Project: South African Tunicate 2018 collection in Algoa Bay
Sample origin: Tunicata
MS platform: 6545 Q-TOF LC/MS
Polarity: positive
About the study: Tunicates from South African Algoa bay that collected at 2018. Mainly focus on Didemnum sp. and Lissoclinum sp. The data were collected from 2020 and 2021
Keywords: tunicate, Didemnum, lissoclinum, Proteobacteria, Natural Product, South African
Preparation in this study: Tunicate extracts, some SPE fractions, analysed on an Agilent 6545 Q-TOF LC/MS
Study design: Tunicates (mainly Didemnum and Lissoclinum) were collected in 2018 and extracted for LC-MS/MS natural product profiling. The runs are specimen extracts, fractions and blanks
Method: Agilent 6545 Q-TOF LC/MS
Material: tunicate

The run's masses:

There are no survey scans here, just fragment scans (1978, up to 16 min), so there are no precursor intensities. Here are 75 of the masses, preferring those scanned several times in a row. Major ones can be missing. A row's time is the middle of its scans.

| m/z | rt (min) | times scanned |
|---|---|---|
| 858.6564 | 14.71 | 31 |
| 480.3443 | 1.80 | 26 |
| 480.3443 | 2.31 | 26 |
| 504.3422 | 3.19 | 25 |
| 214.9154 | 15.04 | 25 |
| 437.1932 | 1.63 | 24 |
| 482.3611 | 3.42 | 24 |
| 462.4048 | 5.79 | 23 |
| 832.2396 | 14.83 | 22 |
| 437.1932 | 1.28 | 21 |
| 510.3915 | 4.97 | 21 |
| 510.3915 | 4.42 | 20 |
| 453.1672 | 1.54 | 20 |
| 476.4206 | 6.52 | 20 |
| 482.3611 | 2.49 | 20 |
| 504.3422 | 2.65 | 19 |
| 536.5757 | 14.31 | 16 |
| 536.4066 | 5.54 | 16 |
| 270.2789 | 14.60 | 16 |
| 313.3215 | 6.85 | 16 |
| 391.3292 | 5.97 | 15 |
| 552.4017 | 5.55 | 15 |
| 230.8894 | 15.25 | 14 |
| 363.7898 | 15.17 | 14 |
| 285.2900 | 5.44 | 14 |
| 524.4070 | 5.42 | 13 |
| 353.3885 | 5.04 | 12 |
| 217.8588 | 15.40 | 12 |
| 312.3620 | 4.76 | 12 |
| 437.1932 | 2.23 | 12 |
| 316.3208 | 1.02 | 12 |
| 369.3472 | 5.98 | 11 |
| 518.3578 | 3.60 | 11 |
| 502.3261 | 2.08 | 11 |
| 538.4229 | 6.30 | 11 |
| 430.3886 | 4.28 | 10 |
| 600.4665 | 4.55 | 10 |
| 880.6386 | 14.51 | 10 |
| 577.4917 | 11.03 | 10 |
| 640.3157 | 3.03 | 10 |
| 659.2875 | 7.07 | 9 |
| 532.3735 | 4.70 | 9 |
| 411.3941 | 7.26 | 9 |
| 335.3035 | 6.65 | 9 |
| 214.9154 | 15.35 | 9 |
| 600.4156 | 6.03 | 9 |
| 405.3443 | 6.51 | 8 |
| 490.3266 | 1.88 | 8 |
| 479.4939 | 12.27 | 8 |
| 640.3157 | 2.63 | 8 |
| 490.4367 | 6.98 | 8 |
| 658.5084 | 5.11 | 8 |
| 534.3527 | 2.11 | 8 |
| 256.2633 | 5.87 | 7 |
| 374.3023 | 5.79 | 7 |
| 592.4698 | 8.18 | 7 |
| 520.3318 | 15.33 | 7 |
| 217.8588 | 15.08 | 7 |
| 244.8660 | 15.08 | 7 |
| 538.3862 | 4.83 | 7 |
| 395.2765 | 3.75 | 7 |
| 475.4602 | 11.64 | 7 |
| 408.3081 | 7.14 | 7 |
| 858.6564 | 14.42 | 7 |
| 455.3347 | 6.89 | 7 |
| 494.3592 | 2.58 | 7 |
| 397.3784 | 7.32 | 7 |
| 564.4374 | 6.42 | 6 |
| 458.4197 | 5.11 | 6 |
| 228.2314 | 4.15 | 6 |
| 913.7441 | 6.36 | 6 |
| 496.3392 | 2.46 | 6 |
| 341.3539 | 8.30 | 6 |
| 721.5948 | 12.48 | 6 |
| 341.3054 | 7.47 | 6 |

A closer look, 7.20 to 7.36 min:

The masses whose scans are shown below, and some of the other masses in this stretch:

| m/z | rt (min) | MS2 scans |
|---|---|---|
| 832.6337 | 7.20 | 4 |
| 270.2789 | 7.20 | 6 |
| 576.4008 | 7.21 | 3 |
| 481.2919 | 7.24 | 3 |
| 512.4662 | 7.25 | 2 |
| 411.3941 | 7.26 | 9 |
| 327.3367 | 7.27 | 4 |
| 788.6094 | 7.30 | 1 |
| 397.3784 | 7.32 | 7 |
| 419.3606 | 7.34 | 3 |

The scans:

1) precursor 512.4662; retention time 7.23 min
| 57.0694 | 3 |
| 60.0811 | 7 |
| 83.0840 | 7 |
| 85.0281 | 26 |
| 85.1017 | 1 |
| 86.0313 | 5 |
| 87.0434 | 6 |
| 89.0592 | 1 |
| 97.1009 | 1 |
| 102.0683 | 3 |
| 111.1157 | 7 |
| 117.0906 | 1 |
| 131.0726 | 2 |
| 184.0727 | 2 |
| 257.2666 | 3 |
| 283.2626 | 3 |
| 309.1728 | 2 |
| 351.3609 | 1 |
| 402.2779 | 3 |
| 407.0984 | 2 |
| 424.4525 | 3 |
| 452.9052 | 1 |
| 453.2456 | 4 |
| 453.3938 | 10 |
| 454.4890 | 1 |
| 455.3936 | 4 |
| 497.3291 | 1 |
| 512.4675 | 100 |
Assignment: CAR 24:0, C31H61NO4, [M+H]+; acylcarnitine by its class-specific fragments.
Peak formulas, by exact mass: 512.4675 C31H62NO4+ precursor; 453.3938 C28H53O4+ loss of C3H9N; 283.2626 C18H35O2+; 117.0906 C6H13O2+; 111.1157 C8H15+; 97.1009 C7H13+; 87.0434 C4H7O2+; 85.1017 C6H13+; 85.0281 C4H5O2+; 60.0811 C3H10N+; 57.0694 C4H9+

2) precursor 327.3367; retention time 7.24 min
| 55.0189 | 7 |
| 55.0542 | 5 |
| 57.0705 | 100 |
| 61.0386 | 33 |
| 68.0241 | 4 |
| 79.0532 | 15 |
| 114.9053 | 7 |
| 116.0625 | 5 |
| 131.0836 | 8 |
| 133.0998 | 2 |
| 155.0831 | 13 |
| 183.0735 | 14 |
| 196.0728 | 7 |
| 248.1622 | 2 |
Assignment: Ion C20H43N2O+, likely [M+H]+ of C20H42N2O; structure open. Likely class: Organic carbonic acids and derivatives. This scan alone may not settle the call.
Structure candidates for C20H42N2O [M+H]+, most likely first: 1-dodecyl-3-heptylurea, CCCCCCCCCCCCNC(=O)NCCCCCCC, p=0.45; not listed, p=0.55
Peak formulas, by exact mass: 79.0532 C6H7+; 57.0705 C4H9+; 55.0542 C4H7+

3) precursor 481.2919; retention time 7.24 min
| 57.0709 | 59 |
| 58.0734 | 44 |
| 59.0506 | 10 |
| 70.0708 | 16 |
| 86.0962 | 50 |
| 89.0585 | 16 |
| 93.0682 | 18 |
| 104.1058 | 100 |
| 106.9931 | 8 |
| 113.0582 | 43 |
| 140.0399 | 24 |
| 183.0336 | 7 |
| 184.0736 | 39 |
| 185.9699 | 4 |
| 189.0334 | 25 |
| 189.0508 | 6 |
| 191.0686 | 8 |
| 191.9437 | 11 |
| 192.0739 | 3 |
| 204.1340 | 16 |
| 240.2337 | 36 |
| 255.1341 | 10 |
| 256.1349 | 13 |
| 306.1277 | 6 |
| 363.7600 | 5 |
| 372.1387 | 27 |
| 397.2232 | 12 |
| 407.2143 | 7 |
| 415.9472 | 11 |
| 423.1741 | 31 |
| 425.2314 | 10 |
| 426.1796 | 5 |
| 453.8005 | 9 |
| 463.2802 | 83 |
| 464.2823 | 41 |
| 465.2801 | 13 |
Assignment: Precursor loses H2O to 463.2802. Small ions: 104.1058 C5H14NO+, 89.0585 C4H9O2+, 86.0962 C5H12N+. Commonly read as 104.1058 (choline), 89.0585 (polyethylene glycol unit), though other structures fit.

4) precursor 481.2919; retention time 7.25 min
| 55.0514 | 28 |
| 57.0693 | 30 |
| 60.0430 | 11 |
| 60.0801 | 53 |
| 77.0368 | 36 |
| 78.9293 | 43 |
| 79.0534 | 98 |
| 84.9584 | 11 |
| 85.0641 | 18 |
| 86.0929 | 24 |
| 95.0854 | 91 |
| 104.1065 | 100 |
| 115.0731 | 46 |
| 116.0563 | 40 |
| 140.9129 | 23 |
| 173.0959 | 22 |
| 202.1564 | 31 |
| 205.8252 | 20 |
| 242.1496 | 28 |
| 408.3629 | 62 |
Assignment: Small ions: 104.1065 C5H14NO+, 95.0854 C7H11+, 79.0534 C6H7+, 60.0801 C3H10N+, 57.0693 C4H9+. Commonly read as 104.1065 (choline), though other structures fit.

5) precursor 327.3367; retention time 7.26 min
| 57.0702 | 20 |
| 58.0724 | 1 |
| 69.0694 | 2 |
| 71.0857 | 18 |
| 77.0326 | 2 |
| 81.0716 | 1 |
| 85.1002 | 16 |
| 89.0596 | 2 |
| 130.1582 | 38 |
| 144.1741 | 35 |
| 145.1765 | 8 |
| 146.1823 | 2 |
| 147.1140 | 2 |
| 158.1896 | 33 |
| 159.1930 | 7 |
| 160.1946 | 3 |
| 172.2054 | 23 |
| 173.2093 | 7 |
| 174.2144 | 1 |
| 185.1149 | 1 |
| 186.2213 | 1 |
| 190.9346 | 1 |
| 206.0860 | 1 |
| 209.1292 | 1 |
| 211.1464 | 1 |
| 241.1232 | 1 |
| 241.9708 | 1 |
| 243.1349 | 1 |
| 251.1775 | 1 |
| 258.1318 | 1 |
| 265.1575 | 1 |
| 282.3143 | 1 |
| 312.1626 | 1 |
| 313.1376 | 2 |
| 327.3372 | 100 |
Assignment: Ion C20H43N2O+, likely [M+H]+ of C20H42N2O; structure open.
Structure candidates for C20H42N2O [M+H]+, most likely first: 1-decyl-3-nonylurea, CCCCCCCCCCNC(=O)NCCCCCCCCC, p=0.09; 1-octyl-3-undecylurea, CCCCCCCCCCCNC(=O)NCCCCCCCC, p=0.05; not listed, p=0.86
Peak formulas, by exact mass: 327.3372 C20H43N2O+ precursor; 172.2054 C11H26N+; 158.1896 C10H24N+; 144.1741 C9H22N+; 130.1582 C8H20N+; 85.1002 C6H13+; 71.0857 C5H11+; 69.0694 C5H9+; 57.0702 C4H9+

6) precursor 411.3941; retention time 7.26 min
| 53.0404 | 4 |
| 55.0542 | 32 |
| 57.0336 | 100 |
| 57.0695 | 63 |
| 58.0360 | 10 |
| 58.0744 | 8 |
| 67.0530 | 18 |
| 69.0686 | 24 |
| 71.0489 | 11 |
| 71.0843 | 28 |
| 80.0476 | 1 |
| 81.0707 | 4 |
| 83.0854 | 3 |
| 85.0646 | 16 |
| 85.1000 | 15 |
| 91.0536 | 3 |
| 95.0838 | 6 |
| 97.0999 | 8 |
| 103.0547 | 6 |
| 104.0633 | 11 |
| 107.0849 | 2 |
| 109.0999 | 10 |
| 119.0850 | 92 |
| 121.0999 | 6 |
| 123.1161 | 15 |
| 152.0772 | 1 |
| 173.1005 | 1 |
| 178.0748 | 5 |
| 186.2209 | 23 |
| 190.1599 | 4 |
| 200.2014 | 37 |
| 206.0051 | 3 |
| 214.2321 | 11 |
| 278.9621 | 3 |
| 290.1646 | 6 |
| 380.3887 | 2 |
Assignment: Composition C25H51N2O2+; not identified further. This scan alone may not settle the call.
Peak formulas, by exact mass: 186.2209 C12H28N+; 123.1161 C9H15+; 121.0999 C9H13+; 119.0850 C9H11+; 109.0999 C8H13+; 103.0547 C8H7+; 97.0999 C7H13+; 85.1000 C6H13+; 85.0646 C5H9O+; 71.0843 C5H11+; 71.0489 C4H7O+; 69.0686 C5H9+; 67.0530 C5H7+; 57.0695 C4H9+; 57.0336 C3H5O+; 55.0542 C4H7+

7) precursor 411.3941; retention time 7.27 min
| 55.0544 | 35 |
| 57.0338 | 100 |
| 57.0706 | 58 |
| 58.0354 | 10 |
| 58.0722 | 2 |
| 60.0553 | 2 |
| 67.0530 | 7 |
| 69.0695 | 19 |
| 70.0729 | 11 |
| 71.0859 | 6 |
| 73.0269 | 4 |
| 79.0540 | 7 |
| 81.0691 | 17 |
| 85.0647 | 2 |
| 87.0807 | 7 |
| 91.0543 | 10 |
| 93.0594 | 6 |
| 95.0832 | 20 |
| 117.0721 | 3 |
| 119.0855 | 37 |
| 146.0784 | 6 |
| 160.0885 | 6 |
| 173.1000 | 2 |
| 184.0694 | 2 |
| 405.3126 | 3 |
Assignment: Composition C25H51N2O2+; not identified further. This scan alone may not settle the call.
Peak formulas, by exact mass: 119.0855 C9H11+; 91.0543 C7H7+; 87.0807 C5H11O+; 81.0691 C6H9+; 79.0540 C6H7+; 71.0859 C5H11+; 69.0695 C5H9+; 67.0530 C5H7+; 57.0706 C4H9+; 57.0338 C3H5O+; 55.0544 C4H7+

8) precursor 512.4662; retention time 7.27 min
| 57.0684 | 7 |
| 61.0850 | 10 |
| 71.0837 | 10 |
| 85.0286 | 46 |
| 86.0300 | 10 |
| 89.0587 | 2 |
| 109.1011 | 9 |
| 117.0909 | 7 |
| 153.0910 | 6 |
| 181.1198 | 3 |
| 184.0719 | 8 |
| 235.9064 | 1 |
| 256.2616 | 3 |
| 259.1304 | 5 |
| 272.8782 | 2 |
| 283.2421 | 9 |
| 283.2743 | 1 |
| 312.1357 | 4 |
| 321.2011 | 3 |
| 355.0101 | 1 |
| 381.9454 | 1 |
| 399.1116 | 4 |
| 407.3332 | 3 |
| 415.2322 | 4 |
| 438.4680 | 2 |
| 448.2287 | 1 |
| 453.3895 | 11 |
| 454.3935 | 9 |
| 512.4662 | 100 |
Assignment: Tentative composition C31H62NO4+. Likely class: Fatty Acyls.
Peak formulas, by exact mass: 512.4662 C31H62NO4+ precursor; 453.3895 C28H53O4+ loss of C3H9N; 256.2616 C16H34NO+; 153.0910 C9H13O2+; 117.0909 C6H13O2+; 109.1011 C8H13+; 85.0286 C4H5O2+

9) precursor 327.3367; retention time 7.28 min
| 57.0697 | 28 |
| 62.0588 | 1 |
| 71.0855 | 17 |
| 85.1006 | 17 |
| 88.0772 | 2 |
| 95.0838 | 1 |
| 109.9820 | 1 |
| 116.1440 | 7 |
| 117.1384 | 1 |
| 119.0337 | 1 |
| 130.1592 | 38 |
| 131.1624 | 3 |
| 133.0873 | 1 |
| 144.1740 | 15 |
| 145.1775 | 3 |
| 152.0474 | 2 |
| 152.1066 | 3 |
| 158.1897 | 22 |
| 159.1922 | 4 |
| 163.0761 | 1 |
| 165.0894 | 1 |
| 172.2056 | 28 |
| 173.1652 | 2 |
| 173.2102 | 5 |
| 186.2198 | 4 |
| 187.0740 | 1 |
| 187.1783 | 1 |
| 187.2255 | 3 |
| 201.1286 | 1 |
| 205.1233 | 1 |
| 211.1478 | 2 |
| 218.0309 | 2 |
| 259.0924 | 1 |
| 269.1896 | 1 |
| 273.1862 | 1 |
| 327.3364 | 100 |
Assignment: Ion C20H43N2O+, likely [M+H]+ of C20H42N2O; structure open.
Structure candidates for C20H42N2O [M+H]+, most likely first: 1-decyl-3-nonylurea, CCCCCCCCCCNC(=O)NCCCCCCCCC, p=0.09; 1-octyl-3-undecylurea, CCCCCCCCCCCNC(=O)NCCCCCCCC, p=0.05; not listed, p=0.86
Peak formulas, by exact mass: 327.3364 C20H43N2O+ precursor; 186.2198 C12H28N+; 172.2056 C11H26N+; 158.1897 C10H24N+; 144.1740 C9H22N+; 130.1592 C8H20N+; 85.1006 C6H13+; 71.0855 C5H11+; 57.0697 C4H9+

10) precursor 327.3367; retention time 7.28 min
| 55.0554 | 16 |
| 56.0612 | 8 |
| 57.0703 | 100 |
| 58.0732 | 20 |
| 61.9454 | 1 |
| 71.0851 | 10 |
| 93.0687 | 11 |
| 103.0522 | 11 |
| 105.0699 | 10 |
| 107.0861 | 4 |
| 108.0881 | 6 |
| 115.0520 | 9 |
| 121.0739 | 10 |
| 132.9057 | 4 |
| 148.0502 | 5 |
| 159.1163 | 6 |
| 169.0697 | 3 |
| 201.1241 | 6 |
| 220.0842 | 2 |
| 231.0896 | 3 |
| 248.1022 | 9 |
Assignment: Ion C20H43N2O+, likely [M+H]+ of C20H42N2O; structure open. Likely class: Organic carbonic acids and derivatives. This scan alone may not settle the call.
Structure candidates for C20H42N2O [M+H]+, most likely first: 1-dodecyl-3-heptylurea, CCCCCCCCCCCCNC(=O)NCCCCCCC, p=0.45; not listed, p=0.55
Peak formulas, by exact mass: 105.0699 C8H9+; 93.0687 C7H9+; 71.0851 C5H11+; 57.0703 C4H9+

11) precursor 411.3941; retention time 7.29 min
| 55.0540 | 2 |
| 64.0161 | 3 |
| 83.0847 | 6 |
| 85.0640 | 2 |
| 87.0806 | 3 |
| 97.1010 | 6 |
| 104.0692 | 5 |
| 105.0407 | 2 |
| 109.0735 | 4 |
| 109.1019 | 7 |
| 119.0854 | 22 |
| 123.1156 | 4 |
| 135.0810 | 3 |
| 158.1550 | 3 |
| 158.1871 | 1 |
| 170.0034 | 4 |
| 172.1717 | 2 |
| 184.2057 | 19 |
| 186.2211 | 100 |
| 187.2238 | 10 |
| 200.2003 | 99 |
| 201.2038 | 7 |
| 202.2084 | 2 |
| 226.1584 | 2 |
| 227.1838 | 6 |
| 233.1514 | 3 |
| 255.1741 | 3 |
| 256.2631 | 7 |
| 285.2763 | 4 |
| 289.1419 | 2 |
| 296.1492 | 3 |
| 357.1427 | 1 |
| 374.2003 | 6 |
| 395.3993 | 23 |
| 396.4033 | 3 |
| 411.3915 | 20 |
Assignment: Ion C25H51N2O2+, likely [M+H]+ of C25H50N2O2; structure open.
Peak formulas, by exact mass: 411.3915 C25H51N2O2+ precursor; 256.2631 C16H34NO+; 200.2003 C12H26NO+; 186.2211 C12H28N+; 184.2057 C12H26N+; 119.0854 C9H11+; 104.0692 C4H10NO2+; 97.1010 C7H13+; 83.0847 C6H11+

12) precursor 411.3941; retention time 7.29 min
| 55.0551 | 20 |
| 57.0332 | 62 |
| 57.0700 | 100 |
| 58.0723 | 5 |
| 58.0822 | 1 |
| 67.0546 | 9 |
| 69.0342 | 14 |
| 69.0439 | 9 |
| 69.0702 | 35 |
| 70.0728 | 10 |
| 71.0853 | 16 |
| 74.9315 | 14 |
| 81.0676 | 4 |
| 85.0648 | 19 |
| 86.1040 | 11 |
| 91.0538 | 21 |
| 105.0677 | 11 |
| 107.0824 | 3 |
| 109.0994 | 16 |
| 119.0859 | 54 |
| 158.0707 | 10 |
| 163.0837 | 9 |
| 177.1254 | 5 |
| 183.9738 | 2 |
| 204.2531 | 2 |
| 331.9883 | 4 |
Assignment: Tentative composition C25H51N2O2+.
Peak formulas, by exact mass: 119.0859 C9H11+; 91.0538 C7H7+; 85.0648 C5H9O+; 71.0853 C5H11+; 69.0702 C5H9+; 69.0439 C3H5N2+; 69.0342 C4H5O+; 67.0546 C5H7+; 57.0700 C4H9+; 57.0332 C3H5O+

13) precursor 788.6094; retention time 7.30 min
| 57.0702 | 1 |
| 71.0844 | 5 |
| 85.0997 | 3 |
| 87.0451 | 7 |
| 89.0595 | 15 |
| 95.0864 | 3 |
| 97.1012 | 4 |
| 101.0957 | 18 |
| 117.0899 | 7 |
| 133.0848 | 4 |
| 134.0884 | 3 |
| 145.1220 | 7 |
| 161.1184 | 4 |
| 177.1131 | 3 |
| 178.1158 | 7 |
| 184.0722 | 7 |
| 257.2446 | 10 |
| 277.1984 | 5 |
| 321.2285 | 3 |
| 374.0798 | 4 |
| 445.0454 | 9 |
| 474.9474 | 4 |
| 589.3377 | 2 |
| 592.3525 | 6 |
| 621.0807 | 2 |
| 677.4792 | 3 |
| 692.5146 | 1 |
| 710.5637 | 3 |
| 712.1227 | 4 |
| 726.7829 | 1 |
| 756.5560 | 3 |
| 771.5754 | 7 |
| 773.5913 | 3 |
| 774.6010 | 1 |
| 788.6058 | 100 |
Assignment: Small ions: 145.1220 C8H17O2+, 101.0957 C6H13O+, 97.1012 C7H13+, 89.0595 C4H9O2+, 71.0844 C5H11+, 57.0702 C4H9+. Commonly read as 89.0595 (polyethylene glycol unit), though other structures fit.

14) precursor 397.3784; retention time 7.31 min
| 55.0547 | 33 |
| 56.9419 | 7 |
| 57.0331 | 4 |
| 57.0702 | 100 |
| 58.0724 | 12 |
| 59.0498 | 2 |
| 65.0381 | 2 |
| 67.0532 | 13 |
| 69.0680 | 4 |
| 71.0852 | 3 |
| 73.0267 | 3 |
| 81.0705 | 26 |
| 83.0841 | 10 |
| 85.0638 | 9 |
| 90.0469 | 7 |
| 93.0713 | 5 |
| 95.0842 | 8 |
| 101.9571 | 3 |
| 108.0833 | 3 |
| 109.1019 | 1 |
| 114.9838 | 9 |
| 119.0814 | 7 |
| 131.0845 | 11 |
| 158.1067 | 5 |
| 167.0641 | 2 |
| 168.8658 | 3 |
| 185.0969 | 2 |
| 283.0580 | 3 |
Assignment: Ion C24H49N2O2+, likely [M+H]+ of C24H48N2O2; structure open. This scan alone may not settle the call.
Peak formulas, by exact mass: 131.0845 C10H11+; 119.0814 C4H11N2O2+; 95.0842 C7H11+; 85.0638 C5H9O+; 81.0705 C6H9+; 67.0532 C5H7+; 57.0702 C4H9+; 55.0547 C4H7+

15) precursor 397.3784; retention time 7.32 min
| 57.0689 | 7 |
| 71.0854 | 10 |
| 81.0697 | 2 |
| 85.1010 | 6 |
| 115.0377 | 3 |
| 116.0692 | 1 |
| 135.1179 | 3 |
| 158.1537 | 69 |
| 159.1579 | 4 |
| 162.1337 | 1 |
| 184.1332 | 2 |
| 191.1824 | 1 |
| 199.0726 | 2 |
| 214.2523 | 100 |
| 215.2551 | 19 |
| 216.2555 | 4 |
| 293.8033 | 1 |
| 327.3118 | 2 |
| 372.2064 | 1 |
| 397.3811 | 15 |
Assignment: Ion C24H49N2O2+, likely [M+H]+ of C24H48N2O2; structure open.
Structure candidates for C24H48N2O2 [M+H]+, most likely first: CCCCCCCCCCCCCCNC(=O)NCCCCCCCC(C)=O (in silico), p=0.10; not listed, p=0.90
Peak formulas, by exact mass: 397.3811 C24H49N2O2+ precursor; 214.2523 C14H32N+; 158.1537 C9H20NO+; 85.1010 C6H13+; 71.0854 C5H11+; 57.0689 C4H9+

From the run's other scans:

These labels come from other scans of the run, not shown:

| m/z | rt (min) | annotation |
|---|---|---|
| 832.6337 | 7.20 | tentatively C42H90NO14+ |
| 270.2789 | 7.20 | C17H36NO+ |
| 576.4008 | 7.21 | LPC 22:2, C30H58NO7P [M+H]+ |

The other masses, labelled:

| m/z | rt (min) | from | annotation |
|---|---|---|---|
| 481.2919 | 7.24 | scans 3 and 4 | not assigned |
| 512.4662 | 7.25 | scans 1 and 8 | CAR 24:0, C31H61NO4 [M+H]+ |
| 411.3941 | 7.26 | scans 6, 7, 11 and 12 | probably C25H50N2O2 [M+H]+ |
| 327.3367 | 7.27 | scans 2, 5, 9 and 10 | probably C20H42N2O [M+H]+ |
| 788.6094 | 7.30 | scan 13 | not assigned |
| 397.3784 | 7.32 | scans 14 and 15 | probably C24H48N2O2 [M+H]+ |
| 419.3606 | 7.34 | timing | probably [M+Na]+ of the molecule that gives 397.3784 (C24H48N2O2) |

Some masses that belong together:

- At 7.32 min, 2 masses probably come from one molecule, C24H48N2O2: 397.3784 [M+H]+ and 419.3606 [M+Na]+.